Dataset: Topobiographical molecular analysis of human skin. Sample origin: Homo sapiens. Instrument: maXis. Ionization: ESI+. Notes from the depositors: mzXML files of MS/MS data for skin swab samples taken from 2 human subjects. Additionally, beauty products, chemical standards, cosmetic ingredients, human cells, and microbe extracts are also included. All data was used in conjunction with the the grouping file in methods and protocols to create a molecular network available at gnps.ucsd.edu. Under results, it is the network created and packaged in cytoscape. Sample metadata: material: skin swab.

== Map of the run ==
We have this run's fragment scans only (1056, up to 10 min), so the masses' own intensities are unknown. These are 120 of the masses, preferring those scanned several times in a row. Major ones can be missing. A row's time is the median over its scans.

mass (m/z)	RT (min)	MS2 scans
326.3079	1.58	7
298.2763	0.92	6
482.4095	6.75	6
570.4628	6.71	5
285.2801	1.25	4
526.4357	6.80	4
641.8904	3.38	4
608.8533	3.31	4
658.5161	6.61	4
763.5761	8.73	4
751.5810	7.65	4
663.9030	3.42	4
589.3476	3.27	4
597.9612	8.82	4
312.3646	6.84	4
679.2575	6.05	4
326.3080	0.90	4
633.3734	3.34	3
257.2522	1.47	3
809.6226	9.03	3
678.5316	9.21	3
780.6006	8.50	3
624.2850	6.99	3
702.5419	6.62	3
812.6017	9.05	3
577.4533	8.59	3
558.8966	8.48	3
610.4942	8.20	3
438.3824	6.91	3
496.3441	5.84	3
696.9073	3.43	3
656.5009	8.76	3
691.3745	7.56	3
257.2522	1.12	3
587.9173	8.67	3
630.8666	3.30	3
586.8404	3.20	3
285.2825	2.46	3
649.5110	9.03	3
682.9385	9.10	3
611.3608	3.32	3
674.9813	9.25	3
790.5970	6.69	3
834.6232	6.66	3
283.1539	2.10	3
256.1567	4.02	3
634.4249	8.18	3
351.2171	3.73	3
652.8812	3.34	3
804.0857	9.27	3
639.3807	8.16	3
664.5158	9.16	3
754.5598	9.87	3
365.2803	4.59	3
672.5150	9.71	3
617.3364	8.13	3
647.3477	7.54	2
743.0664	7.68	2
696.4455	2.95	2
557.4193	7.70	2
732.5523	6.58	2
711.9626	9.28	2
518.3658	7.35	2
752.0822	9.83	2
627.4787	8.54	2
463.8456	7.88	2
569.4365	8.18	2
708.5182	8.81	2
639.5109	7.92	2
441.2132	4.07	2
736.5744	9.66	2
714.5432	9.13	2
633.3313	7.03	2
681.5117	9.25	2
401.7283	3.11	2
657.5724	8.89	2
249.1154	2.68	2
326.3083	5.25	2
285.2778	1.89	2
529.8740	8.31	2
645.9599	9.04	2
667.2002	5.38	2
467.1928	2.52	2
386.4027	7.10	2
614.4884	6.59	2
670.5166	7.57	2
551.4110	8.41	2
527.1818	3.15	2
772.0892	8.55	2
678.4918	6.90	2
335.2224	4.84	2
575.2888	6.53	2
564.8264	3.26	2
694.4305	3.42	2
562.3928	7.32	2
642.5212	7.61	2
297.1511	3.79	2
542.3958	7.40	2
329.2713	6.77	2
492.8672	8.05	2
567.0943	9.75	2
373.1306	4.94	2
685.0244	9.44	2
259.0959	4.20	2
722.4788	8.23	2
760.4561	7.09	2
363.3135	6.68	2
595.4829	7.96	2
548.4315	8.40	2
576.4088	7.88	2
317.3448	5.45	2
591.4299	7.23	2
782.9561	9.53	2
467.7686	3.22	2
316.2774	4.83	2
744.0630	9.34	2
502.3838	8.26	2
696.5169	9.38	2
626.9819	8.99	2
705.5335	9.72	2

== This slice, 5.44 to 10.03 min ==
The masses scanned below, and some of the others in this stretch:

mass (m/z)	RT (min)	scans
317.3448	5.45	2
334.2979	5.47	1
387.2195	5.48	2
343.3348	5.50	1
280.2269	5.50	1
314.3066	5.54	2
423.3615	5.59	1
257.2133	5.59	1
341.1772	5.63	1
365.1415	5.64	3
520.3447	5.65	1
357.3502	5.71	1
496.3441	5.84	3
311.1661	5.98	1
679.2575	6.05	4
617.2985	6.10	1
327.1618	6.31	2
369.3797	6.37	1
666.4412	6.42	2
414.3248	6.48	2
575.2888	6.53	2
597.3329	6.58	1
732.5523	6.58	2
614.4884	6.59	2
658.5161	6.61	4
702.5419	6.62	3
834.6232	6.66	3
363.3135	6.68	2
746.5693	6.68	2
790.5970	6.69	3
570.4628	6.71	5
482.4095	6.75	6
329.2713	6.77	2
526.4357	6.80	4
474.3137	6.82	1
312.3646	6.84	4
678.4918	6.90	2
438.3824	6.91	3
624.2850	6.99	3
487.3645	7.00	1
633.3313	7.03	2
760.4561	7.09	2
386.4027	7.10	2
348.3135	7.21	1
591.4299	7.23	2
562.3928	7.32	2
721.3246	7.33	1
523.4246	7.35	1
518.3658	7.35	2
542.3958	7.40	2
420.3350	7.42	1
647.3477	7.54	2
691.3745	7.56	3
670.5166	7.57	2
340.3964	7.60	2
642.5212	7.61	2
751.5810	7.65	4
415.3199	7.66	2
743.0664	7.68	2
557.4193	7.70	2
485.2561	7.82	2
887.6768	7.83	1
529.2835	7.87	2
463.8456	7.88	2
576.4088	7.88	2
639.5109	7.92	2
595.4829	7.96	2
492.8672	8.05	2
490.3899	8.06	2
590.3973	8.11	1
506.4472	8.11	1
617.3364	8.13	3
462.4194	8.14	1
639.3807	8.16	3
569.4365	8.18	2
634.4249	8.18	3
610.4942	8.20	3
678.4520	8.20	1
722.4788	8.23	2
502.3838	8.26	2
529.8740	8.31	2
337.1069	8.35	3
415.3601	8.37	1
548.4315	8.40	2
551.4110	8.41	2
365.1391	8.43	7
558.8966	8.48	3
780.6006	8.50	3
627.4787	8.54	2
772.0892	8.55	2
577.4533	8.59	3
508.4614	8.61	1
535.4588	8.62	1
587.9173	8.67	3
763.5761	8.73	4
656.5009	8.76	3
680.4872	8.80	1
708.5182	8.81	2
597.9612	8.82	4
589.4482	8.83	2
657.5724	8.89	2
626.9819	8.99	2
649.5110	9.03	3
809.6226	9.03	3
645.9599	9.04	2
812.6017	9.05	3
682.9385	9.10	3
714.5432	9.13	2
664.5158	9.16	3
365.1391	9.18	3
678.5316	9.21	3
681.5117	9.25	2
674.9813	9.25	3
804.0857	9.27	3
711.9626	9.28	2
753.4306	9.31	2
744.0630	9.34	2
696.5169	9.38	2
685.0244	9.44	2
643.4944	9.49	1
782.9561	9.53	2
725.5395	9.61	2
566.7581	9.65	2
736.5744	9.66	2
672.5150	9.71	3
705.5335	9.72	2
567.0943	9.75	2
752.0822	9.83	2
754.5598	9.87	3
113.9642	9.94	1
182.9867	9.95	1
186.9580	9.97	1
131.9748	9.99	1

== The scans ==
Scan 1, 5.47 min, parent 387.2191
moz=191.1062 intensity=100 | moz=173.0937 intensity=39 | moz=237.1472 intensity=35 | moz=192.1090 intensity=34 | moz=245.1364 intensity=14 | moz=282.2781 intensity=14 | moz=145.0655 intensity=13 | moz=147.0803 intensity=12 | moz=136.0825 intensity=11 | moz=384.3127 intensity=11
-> Likely formula C23H30O5 ([M+H]+, ion C23H31O5+).
Possible structures for C23H30O5 [M+H]+ (probability): CCOCC(O)COc1ccc(C(C)(C)c2ccc(OCC3CO3)cc2)cc1: 0.48; not listed: 0.52
Peaks: 145.0655 C10H9O+; 147.0803 C10H11O+; 173.0937 C12H13O+; 191.1062 C12H15O2+; 237.1472 C14H21O3+; 245.1364 C12H21O5+

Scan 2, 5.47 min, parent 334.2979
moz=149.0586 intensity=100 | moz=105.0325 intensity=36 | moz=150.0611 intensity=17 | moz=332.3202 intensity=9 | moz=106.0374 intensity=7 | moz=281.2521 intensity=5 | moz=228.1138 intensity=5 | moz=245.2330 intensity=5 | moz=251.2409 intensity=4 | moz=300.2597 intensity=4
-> Best ion formula, uncertain: C18H40NO4+. This ion alone may not settle the call.

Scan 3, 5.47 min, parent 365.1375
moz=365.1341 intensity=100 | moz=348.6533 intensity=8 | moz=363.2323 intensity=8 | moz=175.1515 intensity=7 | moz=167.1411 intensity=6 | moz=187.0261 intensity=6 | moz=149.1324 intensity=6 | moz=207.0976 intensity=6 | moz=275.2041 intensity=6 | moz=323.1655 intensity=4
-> Best ion formula, uncertain: C20H22NaO5+. This ion alone may not settle the call.

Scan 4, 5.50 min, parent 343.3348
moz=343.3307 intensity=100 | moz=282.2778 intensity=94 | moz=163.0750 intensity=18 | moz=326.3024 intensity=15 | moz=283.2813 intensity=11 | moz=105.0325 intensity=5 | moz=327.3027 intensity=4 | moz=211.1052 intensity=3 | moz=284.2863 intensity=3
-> Best ion formula, uncertain: C20H43N2O2+.
Possible structures for C20H42N2O2 [M+H]+ (probability): N-[2-(2-hydroxyethylamino)ethyl]hexadecanamide, CCCCCCCCCCCCCCCC(=O)NCCNCCO: 0.13; 2-(hexadecanoylamino)-N,N-dimethylethanamine oxide, CCCCCCCCCCCCCCCC(=O)NCC[N+](C)(C)[O-]: 0.04; not listed: 0.83
Peaks: 282.2778 C18H36NO+ (C2H7NO lost); 326.3024 C20H40NO2+ (NH3 lost); 327.3027 C19H39N2O2+ (CH4 lost); 343.3307 C20H43N2O2+ (precursor)

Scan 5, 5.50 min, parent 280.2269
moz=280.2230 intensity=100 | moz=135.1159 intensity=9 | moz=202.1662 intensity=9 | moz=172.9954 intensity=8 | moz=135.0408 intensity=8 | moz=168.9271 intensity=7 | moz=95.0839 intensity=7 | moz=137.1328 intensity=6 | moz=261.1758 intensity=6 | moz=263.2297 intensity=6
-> Best ion formula, uncertain: C15H31NNaO2+. This ion alone may not settle the call.
Peaks: 135.1159 C10H15+; 137.1328 C10H17+; 280.2230 C15H31NNaO2+ (precursor)

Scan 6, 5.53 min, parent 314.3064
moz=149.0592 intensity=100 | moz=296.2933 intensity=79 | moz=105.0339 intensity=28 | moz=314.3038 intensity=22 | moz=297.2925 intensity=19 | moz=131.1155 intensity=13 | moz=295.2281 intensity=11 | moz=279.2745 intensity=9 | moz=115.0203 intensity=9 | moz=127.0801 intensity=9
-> Best ion formula, uncertain: C19H40NO2+.

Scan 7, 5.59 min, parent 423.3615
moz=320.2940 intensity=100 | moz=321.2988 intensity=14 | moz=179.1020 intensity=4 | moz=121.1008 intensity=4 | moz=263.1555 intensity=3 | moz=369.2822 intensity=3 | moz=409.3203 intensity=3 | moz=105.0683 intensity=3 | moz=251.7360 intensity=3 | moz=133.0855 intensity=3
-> Best ion formula, uncertain: C25H47N2O3+.
Possible structures for C25H48N2O4 [M+H-H2O]+ (probability): CCCCCCC(O)CC=CCCCCCCCC(=O)NCCC[N+](C)(C)CC(=O)[O-]: 0.38; not listed: 0.62
Peaks: 320.2940 C21H38NO+

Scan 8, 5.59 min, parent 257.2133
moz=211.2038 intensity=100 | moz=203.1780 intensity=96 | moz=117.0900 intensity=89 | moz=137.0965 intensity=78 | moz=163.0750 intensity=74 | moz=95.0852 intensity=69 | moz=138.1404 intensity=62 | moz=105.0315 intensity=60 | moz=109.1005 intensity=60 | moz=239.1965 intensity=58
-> Best ion formula, uncertain: C15H29O3+.

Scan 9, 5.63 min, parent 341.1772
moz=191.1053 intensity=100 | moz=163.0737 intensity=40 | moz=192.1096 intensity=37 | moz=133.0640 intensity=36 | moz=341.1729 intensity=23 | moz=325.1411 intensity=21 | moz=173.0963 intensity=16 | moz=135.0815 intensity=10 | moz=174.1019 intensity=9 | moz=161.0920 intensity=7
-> Tentatively Bisphenol A diglycidyl ether, CC(C)(c1ccc(OCC2CO2)cc1)c1ccc(OCC2CO2)cc1 (C21H24O4, [M+H]+). A better scan would help confirm this.
Possible structures for C21H24O4 [M+H]+ (probability): Bisphenol A diglycidyl ether, CC(C)(c1ccc(OCC2CO2)cc1)c1ccc(OCC2CO2)cc1: 0.68; CC(C)(c1ccc(OCC2CO2)cc1)c1ccc(C2COOC2)cc1: 0.03; not listed: 0.29
Peaks: 133.0640 C9H9O+; 135.0815 C9H11O+; 163.0737 C10H11O2+; 173.0963 C12H13O+; 191.1053 C12H15O2+; 325.1411 C20H21O4+ (CH4 lost); 341.1729 C21H25O4+ (precursor)

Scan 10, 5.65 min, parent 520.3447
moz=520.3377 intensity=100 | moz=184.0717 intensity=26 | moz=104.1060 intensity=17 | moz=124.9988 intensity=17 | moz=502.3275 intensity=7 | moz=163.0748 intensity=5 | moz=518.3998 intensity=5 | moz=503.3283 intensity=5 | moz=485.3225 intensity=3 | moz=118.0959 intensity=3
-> A weak lead: LPC 18:2, C26H50NO7P, [M+H]+.
Peaks: 104.1060 C5H14NO+; 124.9988 C2H6O4P+; 163.0748 C10H11O2+; 184.0717 C5H15NO4P+; 502.3275 C26H49NO6P+ (H2O lost); 520.3377 C26H51NO7P+ (precursor)

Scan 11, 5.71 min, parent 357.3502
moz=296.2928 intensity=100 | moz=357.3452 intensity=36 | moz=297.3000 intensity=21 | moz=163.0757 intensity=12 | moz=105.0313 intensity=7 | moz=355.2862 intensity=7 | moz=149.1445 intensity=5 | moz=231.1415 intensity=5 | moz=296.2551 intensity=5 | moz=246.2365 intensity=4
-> Tentatively 3-(hexadecanoylamino)-N,N-dimethylpropan-1-amine oxide, CCCCCCCCCCCCCCCC(=O)NCCC[N+](C)(C)[O-] or a related isomer (C21H44N2O2, [M+H]+). A better scan would help confirm this.
Peaks: 296.2928 C19H38NO+ (C2H7NO lost); 357.3452 C21H45N2O2+ (precursor)

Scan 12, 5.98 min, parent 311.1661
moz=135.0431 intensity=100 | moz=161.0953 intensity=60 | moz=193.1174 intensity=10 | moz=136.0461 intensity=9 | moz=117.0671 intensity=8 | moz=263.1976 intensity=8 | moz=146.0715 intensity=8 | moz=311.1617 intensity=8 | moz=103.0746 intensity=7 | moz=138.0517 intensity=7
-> Tentatively Avobenzone, COc1ccc(C(=O)CC(=O)c2ccc(C(C)(C)C)cc2)cc1 (C20H22O3, [M+H]+). A better scan would help confirm this.
Possible structures for C20H22O3 [M+H]+ (probability): Avobenzone, COc1ccc(C(=O)CC(=O)c2ccc(C(C)(C)C)cc2)cc1: 0.51; 1-(3-tert-butylphenyl)-3-(4-methoxyphenyl)propane-1,3-dione, COc1ccc(C(=O)CC(=O)c2cccc(C(C)(C)C)c2)cc1: 0.09; not listed: 0.40
Peaks: 103.0746 C5H11O2+; 135.0431 C8H7O2+; 161.0953 C11H13O+; 311.1617 C20H23O3+ (precursor)

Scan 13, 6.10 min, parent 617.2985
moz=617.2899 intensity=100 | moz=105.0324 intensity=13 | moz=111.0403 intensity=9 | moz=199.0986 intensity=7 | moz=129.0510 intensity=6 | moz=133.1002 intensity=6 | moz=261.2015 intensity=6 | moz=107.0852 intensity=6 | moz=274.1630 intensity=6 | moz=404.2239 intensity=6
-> Best ion formula, uncertain: C31H46NaO11+. This ion alone may not settle the call.
Peaks: 107.0852 C8H11+; 111.0403 C4H8NaO2+; 129.0510 C4H10NaO3+; 133.1002 C10H13+; 261.2015 C14H29O4+; 617.2899 C31H46NaO11+ (precursor)

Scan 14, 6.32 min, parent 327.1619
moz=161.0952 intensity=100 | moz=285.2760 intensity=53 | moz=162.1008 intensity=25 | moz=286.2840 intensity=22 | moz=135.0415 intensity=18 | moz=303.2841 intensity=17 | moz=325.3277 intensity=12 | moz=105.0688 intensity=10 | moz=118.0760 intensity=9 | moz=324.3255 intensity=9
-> Best ion formula, uncertain: C20H23O4+.

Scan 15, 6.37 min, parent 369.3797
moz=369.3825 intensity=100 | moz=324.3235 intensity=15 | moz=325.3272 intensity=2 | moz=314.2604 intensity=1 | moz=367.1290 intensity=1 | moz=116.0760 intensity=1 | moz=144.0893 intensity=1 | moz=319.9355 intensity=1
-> Best ion formula, uncertain: C23H49N2O+. A better scan would help confirm this.
Possible structures for C23H48N2O [M+H]+ (probability): Stearamidopropyl dimethylamine, CCCCCCCCCCCCCCCCCC(=O)NCCCN(C)C: 0.50; not listed: 0.50
Peaks: 324.3235 C21H42NO+ (C2H7N lost); 369.3825 C23H49N2O+ (precursor)

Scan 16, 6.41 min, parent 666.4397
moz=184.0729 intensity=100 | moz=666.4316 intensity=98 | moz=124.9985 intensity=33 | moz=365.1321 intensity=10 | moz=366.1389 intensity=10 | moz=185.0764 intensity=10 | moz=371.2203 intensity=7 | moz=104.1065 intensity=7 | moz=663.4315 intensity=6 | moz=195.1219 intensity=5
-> Best ion formula, uncertain: C33H65NO10P+. A better scan would help confirm this.
Peaks: 104.1065 C5H14NO+; 124.9985 C2H6O4P+; 195.1219 C8H19O5+; 666.4316 C33H65NO10P+ (precursor)

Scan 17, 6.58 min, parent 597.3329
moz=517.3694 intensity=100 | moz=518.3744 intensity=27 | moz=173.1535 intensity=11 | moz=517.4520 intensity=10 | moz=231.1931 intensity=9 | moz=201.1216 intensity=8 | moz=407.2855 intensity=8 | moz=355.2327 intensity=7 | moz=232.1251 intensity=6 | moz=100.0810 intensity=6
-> Tentatively CCCCCCCCCCCCOCCOCCOCCOCCOCCOCCOCCOS(=O)(=O)O or a related isomer (C26H54O11S, [M+Na]+). A better scan would help confirm this.
Peaks: 173.1535 C10H21O2+; 231.1931 C13H27O3+; 355.2327 C16H35O8+; 517.3694 C26H54NaO8+ (SO3 lost)

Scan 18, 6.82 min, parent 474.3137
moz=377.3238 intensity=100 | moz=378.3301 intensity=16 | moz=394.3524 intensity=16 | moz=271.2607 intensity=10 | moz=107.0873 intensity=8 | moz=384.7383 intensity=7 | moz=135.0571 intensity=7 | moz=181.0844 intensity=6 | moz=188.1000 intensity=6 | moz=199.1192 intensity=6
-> Best ion formula, uncertain: C21H48NO8S+. A better scan would help confirm this.
Possible structures for C21H44O8S [M+NH4]+ (probability): CCCCCCCCCCCCCOCCOCCOCCOCCOS(=O)(=O)O: 0.32; not listed: 0.68
Peaks: 181.0844 C10H13O3+; 271.2607 C17H35O2+; 377.3238 C21H45O5+ (H3NO3S lost)

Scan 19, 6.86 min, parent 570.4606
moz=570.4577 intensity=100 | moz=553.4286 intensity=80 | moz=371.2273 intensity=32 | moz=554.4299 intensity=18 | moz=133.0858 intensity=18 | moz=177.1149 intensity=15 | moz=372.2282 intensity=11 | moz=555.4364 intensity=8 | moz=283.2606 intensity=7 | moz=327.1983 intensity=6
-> Best ion formula, uncertain: C29H64NO9+.
Possible structures for C29H60O9 [M+NH4]+ (probability): CCCCCCCCCCCCCOCCOCCOCCOCCOCCOCCOCCOCCO: 0.28; CC(C)CCCCCCCCCCOCCOCCOCCOCCOCCOCCOCCOCCO: 0.04; not listed: 0.68
Peaks: 133.0858 C6H13O3+; 283.2606 C18H35O2+; 327.1983 C14H31O8+; 371.2273 C16H35O9+; 553.4286 C29H61O9+ (NH3 lost); 570.4577 C29H64NO9+ (precursor)

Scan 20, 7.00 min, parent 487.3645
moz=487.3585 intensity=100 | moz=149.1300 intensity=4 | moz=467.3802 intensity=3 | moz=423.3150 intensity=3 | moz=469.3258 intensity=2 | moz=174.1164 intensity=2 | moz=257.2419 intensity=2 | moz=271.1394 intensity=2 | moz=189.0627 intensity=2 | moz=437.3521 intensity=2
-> Best ion formula, uncertain: C25H52NaO7+. This ion alone may not settle the call.

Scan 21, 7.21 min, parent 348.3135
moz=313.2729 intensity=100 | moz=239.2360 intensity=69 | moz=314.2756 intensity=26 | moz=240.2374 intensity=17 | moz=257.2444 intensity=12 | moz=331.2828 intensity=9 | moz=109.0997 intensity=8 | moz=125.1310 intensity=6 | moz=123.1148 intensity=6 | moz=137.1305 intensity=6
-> A weak lead: MG 16:0, C19H38O4, [M+NH4]+.
Peaks: 109.0997 C8H13+; 123.1148 C9H15+; 125.1310 C9H17+; 137.1305 C10H17+; 239.2360 C16H31O+; 257.2444 C16H33O2+ (C3H9NO2 lost); 313.2729 C19H37O3+ (H2O + NH3 lost); 331.2828 C19H39O4+ (NH3 lost)

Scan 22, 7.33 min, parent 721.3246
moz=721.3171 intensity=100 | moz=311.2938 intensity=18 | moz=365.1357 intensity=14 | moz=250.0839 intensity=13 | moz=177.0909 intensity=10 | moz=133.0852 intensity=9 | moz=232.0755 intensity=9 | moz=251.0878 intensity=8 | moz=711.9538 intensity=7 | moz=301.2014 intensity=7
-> Best ion formula, uncertain: C38H50NaO12+. A better scan would help confirm this.
Peaks: 133.0852 C6H13O3+; 177.0909 C11H13O2+; 301.2014 C16H29O5+; 311.2938 C20H39O2+; 721.3171 C38H50NaO12+ (precursor)

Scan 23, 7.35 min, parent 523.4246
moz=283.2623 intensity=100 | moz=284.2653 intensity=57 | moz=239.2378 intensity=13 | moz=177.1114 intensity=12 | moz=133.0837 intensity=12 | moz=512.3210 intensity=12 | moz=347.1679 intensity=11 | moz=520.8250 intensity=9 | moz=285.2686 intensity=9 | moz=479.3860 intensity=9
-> Likely formula C28H58O8 ([M+H]+, ion C28H59O8+). A better scan would help confirm this.
Possible structures for C28H58O8 [M+H]+ (probability): CCCCCCCCCCCCCCOCCOCCOCCOCCOCCOCCOCCO: 0.32; not listed: 0.68
Peaks: 239.2378 C16H31O+; 283.2623 C18H35O2+; 479.3860 C26H55O7+ (C2H4O lost)

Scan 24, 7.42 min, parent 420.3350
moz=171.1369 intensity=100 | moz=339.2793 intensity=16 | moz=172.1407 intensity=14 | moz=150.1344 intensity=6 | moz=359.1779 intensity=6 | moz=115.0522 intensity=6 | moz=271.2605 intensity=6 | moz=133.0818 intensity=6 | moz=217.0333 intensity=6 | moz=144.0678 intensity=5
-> Best ion formula, uncertain: C22H46NO6+. This ion alone may not settle the call.
Peaks: 115.0522 C9H7+; 171.1369 C10H19O2+; 271.2605 C17H35O2+

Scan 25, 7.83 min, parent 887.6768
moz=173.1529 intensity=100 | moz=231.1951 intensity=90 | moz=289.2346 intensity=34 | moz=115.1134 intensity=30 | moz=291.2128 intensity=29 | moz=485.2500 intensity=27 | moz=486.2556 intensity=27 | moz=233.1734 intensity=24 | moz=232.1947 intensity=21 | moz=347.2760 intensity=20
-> Best ion formula, uncertain: C46H95O15+.
Possible structures for C46H94O15 [M+H]+ (probability): CCCCOCC(C)OCC(C)OCC(C)OCC(C)OCC(C)OCC(C)OCC(C)OCC(C)OCC(C)OCC(C)OCC(C)OCC(C)OCC(C)OCC(C)O: 0.32; CCCCOC(C)COC(C)COC(C)COC(C)COC(C)COC(C)COC(C)COC(C)COC(C)COC(C)COC(C)COC(C)COC(C)COC(C)CO: 0.27; not listed: 0.41
Peaks: 173.1529 C10H21O2+; 231.1951 C13H27O3+; 233.1734 C12H25O4+; 289.2346 C16H33O4+; 291.2128 C15H31O5+; 347.2760 C19H39O5+

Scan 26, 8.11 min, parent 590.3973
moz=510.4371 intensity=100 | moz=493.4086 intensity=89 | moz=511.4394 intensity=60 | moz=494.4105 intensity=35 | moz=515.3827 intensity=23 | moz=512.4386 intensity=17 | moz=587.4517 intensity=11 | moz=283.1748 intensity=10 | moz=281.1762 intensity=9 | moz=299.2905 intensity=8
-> Best ion formula, uncertain: C27H60NO10S+. A better scan would help confirm this.

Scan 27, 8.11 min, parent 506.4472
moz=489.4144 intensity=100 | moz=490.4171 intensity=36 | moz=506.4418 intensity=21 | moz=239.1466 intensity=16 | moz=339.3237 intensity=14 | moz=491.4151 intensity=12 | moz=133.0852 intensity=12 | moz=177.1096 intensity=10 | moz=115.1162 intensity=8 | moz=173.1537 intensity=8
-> Tentatively CCCCCCCCC=CCCCCCCCCOCCOCCOCCOCCOCCO or a related isomer (C28H56O6, [M+NH4]+).
Peaks: 173.1537 C10H21O2+; 239.1466 C10H23O6+; 489.4144 C28H57O6+ (NH3 lost); 506.4418 C28H60NO6+ (precursor)

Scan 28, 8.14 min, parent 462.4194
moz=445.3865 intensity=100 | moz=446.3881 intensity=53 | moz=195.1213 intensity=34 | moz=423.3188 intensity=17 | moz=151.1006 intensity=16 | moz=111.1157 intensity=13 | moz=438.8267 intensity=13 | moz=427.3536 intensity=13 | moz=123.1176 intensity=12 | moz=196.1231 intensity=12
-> Tentatively 2-[2-[2-(2-octadec-9-enoxyethoxy)ethoxy]ethoxy]ethanol, CCCCCCCCC=CCCCCCCCCOCCOCCOCCOCCO or a related isomer (C26H52O5, [M+NH4]+). A better scan would help confirm this.
Peaks: 111.1157 C8H15+; 123.1176 C9H15+; 195.1213 C8H19O5+; 445.3865 C26H53O5+ (NH3 lost)

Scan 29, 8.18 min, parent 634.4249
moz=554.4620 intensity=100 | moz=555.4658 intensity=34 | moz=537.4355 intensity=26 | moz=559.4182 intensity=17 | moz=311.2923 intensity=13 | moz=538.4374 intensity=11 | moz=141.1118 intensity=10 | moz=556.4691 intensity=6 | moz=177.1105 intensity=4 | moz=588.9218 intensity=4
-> Best ion formula, uncertain: C29H64NO11S+. A better scan would help confirm this.

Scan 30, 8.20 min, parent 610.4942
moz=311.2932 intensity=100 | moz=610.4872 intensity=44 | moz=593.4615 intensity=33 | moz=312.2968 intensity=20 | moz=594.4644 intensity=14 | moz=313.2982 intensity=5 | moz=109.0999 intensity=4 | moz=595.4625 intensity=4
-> Tentatively CCCCCCCCCCCCCCCCCC(=O)OCCOCCOCCOCCOCCOCCOCCO or a related isomer (C32H64O9, [M+NH4]+).
Peaks: 311.2932 C20H39O2+; 593.4615 C32H65O9+ (NH3 lost); 610.4872 C32H68NO9+ (precursor)

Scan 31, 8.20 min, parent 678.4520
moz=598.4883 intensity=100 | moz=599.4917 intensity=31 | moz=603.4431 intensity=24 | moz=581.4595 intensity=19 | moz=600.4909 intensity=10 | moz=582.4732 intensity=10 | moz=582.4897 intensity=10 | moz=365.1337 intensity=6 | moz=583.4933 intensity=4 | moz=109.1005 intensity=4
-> Best ion formula, uncertain: C31H68NO12S+. This ion alone may not settle the call.

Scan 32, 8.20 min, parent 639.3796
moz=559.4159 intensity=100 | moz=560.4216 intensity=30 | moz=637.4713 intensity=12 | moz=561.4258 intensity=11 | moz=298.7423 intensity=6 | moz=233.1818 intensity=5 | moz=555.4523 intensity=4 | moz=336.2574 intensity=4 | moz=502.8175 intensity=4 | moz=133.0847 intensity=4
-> Likely formula C29H60O11S ([M+Na]+, ion C29H60NaO11S+).
Possible structures for C29H60O11S [M+Na]+ (probability): CCCCCCCCCCCCCCCOCCOCCOCCOCCOCCOCCOCCOS(=O)(=O)O (in silico): 0.20; not listed: 0.80
Peaks: 559.4159 C29H60NaO8+ (SO3 lost)

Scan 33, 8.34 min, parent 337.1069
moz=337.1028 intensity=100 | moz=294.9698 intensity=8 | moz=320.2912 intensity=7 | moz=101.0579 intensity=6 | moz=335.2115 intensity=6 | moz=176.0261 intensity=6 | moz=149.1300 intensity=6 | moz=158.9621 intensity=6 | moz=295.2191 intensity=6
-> Best ion formula, uncertain: C18H18NaO5+. This ion alone may not settle the call.

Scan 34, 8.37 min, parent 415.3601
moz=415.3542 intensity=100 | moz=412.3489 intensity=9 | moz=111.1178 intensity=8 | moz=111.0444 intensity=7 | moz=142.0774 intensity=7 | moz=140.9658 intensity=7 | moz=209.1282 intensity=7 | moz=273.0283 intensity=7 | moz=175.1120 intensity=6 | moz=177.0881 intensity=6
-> Best ion formula, uncertain: C28H47O2+. A better scan would help confirm this.

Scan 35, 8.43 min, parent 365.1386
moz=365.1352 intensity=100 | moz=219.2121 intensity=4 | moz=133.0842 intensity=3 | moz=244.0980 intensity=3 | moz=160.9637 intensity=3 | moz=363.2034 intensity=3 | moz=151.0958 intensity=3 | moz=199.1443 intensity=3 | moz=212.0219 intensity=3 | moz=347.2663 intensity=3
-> Best ion formula, uncertain: C20H22NaO5+. This ion alone may not settle the call.

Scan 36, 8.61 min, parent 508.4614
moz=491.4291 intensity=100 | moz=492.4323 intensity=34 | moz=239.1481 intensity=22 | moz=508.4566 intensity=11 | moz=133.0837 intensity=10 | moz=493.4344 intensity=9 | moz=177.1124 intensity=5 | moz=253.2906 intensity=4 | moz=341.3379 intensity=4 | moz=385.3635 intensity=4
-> Likely formula C28H58O6 ([M+NH4]+, ion C28H62NO6+). A better scan would help confirm this.
Possible structures for C28H58O6 [M+NH4]+ (probability): 2-[2-[2-[2-(2-octadecoxyethoxy)ethoxy]ethoxy]ethoxy]ethanol, CCCCCCCCCCCCCCCCCCOCCOCCOCCOCCOCCO: 0.32; not listed: 0.68
Peaks: 239.1481 C10H23O6+; 491.4291 C28H59O6+ (NH3 lost); 508.4566 C28H62NO6+ (precursor)

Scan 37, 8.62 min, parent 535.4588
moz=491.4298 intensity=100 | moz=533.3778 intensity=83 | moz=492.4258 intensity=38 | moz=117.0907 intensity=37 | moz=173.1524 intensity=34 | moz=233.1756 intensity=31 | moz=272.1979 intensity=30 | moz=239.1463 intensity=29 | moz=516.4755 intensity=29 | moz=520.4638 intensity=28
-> Best ion formula, uncertain: C30H63O7+. This ion alone may not settle the call. Some main peaks are unassigned, so the spectrum may be mixed.

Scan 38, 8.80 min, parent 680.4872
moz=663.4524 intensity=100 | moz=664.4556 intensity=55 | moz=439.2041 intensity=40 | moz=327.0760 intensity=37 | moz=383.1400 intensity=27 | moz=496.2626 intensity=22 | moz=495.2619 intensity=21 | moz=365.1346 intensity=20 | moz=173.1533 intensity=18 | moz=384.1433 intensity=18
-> Best ion formula, uncertain: C42H67NO4P+.
Peaks: 383.1400 C22H24O4P+; 439.2041 C26H32O4P+; 495.2619 C30H40O4P+; 496.2626 C29H39NO4P+; 663.4524 C42H64O4P+ (NH3 lost)

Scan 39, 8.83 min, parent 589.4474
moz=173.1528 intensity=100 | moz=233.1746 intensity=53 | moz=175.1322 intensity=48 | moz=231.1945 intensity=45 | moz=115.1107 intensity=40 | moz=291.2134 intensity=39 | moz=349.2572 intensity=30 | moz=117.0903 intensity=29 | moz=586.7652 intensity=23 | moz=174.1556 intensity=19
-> Best ion formula, uncertain: C32H62NO8+. The selected precursor is its M+1 isotope peak.

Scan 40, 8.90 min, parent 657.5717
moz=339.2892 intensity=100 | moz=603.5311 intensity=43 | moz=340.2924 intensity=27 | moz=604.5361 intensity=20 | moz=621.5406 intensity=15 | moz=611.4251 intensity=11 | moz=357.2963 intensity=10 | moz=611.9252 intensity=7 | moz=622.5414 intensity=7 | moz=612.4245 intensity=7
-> Best ion formula, uncertain: C39H77O7+.
Peaks: 339.2892 C21H39O3+; 357.2963 C21H41O4+; 603.5311 C39H71O4+ (3 H2O lost); 621.5406 C39H73O5+ (2 H2O lost)

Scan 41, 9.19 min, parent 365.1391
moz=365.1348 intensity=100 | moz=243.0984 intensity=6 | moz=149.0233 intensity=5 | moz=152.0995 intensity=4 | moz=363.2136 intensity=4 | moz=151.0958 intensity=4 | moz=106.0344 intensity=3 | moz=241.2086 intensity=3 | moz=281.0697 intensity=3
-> Best ion formula, uncertain: C20H22NaO5+. This ion alone may not settle the call.

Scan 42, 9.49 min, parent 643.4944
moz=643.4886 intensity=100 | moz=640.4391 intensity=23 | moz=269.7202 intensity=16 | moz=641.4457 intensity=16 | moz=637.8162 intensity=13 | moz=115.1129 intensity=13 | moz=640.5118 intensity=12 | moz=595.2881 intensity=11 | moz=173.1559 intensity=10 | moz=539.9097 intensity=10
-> Best ion formula, uncertain: C36H68NO8+. The selected precursor is its M+1 isotope peak.

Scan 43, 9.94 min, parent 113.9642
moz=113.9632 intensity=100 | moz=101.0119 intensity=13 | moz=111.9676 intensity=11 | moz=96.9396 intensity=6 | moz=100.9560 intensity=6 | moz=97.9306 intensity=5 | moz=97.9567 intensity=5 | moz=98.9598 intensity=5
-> Likely inorganic or metal-containing ion.

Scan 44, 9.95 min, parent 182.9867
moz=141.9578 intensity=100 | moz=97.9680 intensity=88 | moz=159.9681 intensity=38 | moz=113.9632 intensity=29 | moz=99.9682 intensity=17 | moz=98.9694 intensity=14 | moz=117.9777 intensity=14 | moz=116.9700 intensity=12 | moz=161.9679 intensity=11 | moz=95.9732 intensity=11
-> Likely inorganic or metal-containing ion.

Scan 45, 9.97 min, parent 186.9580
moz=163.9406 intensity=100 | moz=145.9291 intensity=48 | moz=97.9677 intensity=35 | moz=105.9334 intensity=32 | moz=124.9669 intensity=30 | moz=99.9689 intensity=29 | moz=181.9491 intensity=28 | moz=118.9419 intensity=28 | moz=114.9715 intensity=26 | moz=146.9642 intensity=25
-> Likely inorganic or metal-containing ion.

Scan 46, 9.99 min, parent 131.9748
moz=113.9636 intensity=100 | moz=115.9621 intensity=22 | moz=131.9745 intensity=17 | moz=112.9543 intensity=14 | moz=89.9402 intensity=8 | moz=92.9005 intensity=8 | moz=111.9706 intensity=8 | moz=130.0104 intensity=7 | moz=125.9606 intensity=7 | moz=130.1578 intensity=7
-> Likely inorganic or metal-containing ion.

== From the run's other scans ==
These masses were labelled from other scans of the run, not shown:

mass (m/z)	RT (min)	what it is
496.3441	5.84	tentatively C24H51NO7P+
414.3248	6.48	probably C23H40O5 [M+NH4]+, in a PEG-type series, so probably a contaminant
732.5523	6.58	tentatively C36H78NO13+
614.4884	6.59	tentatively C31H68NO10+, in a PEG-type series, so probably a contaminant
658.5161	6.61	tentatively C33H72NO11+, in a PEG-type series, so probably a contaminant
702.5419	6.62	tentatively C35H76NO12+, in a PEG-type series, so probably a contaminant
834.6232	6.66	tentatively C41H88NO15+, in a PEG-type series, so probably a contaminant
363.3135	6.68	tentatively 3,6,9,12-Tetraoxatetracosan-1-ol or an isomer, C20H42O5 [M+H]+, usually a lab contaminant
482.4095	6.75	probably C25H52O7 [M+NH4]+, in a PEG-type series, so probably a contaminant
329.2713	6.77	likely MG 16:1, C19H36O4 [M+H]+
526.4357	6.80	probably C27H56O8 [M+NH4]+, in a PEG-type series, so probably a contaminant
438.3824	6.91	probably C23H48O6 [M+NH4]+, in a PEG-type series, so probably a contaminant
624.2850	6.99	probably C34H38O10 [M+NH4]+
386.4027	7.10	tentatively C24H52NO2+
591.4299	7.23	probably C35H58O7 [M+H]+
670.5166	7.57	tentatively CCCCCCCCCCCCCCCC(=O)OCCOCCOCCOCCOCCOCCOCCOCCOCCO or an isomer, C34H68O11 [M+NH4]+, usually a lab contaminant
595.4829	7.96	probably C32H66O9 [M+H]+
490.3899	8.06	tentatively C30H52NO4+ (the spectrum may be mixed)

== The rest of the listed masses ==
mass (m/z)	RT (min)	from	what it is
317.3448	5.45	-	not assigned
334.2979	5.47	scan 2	tentatively C18H40NO4+
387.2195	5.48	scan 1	probably C23H30O5 [M+H]+
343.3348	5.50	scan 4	tentatively C20H43N2O2+
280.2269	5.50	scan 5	tentatively C15H31NNaO2+
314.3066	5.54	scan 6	tentatively C19H40NO2+
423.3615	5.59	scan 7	tentatively C25H47N2O3+
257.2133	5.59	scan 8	tentatively C15H29O3+
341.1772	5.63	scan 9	tentatively Bisphenol A diglycidyl ether, C21H24O4 [M+H]+, usually a lab contaminant
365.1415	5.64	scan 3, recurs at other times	tentatively C20H22NaO5+ (perhaps background, or a peak's tail)
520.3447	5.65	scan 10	tentatively LPC 18:2, C26H50NO7P [M+H]+
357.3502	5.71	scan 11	tentatively 3-(hexadecanoylamino)-N,N-dimethylpropan-1-amine oxide or an isomer, C21H44N2O2 [M+H]+, usually a lab contaminant
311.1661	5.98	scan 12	tentatively Avobenzone, C20H22O3 [M+H]+
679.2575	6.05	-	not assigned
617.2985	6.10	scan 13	tentatively C31H46NaO11+
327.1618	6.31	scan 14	tentatively C20H23O4+
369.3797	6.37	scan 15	tentatively C23H49N2O+
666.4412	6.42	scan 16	tentatively C33H65NO10P+
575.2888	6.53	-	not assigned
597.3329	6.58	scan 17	tentatively CCCCCCCCCCCCOCCOCCOCCOCCOCCOCCOCCOS(=O)(=O)O or an isomer, C26H54O11S [M+Na]+, usually a lab contaminant
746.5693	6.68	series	likely an ethoxylated polymer, one of a series 44.026 Da apart in neutral mass
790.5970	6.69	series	likely an ethoxylated polymer, one of a series 44.026 Da apart in neutral mass
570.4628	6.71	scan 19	tentatively C29H64NO9+, in a PEG-type series, so probably a contaminant
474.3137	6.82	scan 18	tentatively C21H48NO8S+
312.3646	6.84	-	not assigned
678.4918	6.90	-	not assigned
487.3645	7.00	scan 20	tentatively C25H52NaO7+
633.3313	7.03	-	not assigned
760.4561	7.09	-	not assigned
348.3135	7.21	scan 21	tentatively MG 16:0, C19H38O4 [M+NH4]+
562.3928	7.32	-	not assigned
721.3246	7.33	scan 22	tentatively C38H50NaO12+
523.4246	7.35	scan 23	probably C28H58O8 [M+H]+
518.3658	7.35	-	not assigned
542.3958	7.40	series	likely an ethoxylated polymer, one of a series 44.026 Da apart in neutral mass
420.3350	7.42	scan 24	tentatively C22H46NO6+
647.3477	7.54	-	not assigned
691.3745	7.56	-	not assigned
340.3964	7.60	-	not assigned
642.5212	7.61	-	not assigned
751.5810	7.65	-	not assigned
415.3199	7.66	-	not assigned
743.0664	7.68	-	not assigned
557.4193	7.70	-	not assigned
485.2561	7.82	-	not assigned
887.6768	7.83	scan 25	tentatively C46H95O15+
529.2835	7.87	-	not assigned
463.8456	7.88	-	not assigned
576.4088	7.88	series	likely an ethoxylated polymer, one of a series 44.026 Da apart in neutral mass
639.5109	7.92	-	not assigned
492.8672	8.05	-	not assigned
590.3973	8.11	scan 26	tentatively C27H60NO10S+, in a PEG-type series, so probably a contaminant
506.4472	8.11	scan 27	tentatively CCCCCCCCC=CCCCCCCCCOCCOCCOCCOCCOCCO or an isomer, C28H56O6 [M+NH4]+, usually a lab contaminant
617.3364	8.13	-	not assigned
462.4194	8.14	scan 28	tentatively 2-[2-[2-(2-octadec-9-enoxyethoxy)ethoxy]ethoxy]ethanol or an isomer, C26H52O5 [M+NH4]+, usually a lab contaminant
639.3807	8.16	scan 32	probably C29H60O11S [M+Na]+
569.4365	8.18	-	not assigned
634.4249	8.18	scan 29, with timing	probably [M+NH4]+ of the molecule that gives 639.3807 (C29H60O11S)
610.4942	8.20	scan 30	tentatively CCCCCCCCCCCCCCCCCC(=O)OCCOCCOCCOCCOCCOCCOCCO or an isomer, C32H64O9 [M+NH4]+, usually a lab contaminant
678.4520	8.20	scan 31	tentatively C31H68NO12S+, in a PEG-type series, so probably a contaminant
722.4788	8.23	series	likely an ethoxylated polymer, one of a series 44.026 Da apart in neutral mass
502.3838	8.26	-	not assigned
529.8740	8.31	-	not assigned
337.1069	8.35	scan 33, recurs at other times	tentatively C18H18NaO5+ (perhaps background, or a peak's tail)
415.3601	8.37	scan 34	tentatively C28H47O2+
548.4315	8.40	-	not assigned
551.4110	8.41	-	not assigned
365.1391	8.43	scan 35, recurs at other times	tentatively C20H22NaO5+ (perhaps background, or a peak's tail)
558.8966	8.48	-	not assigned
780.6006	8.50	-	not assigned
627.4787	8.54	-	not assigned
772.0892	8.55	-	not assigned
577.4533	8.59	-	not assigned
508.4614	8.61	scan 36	probably C28H58O6 [M+NH4]+
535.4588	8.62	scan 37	tentatively C30H63O7+ (the spectrum may be mixed)
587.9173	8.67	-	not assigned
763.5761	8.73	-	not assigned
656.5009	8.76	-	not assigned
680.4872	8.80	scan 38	tentatively C42H67NO4P+
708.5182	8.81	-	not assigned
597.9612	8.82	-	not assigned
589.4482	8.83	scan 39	perhaps an isotope peak of C32H62NO8+
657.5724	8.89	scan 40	tentatively C39H77O7+
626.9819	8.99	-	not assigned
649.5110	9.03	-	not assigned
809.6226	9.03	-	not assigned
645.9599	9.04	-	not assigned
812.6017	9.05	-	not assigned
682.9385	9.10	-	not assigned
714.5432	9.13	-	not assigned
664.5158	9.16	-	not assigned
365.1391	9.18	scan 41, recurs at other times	tentatively C20H22NaO5+ (perhaps background, or a peak's tail)
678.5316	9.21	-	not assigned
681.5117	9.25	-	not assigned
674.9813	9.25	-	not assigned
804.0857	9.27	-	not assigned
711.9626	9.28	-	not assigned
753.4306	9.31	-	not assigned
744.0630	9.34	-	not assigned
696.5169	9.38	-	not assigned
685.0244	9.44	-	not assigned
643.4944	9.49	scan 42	perhaps an isotope peak of C36H68NO8+
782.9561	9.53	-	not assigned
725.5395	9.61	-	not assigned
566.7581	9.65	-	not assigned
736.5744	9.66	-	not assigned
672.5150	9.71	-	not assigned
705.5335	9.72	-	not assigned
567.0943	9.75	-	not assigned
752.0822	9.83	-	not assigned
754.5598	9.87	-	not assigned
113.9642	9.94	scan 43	probably an inorganic or metal-containing ion
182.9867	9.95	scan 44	probably an inorganic or metal-containing ion
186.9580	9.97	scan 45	probably an inorganic or metal-containing ion
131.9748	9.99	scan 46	probably an inorganic or metal-containing ion

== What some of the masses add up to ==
- At 8.16 min, 2 masses probably come from one molecule, C29H60O11S: 639.3807 [M+Na]+ and 634.4249 [M+NH4]+.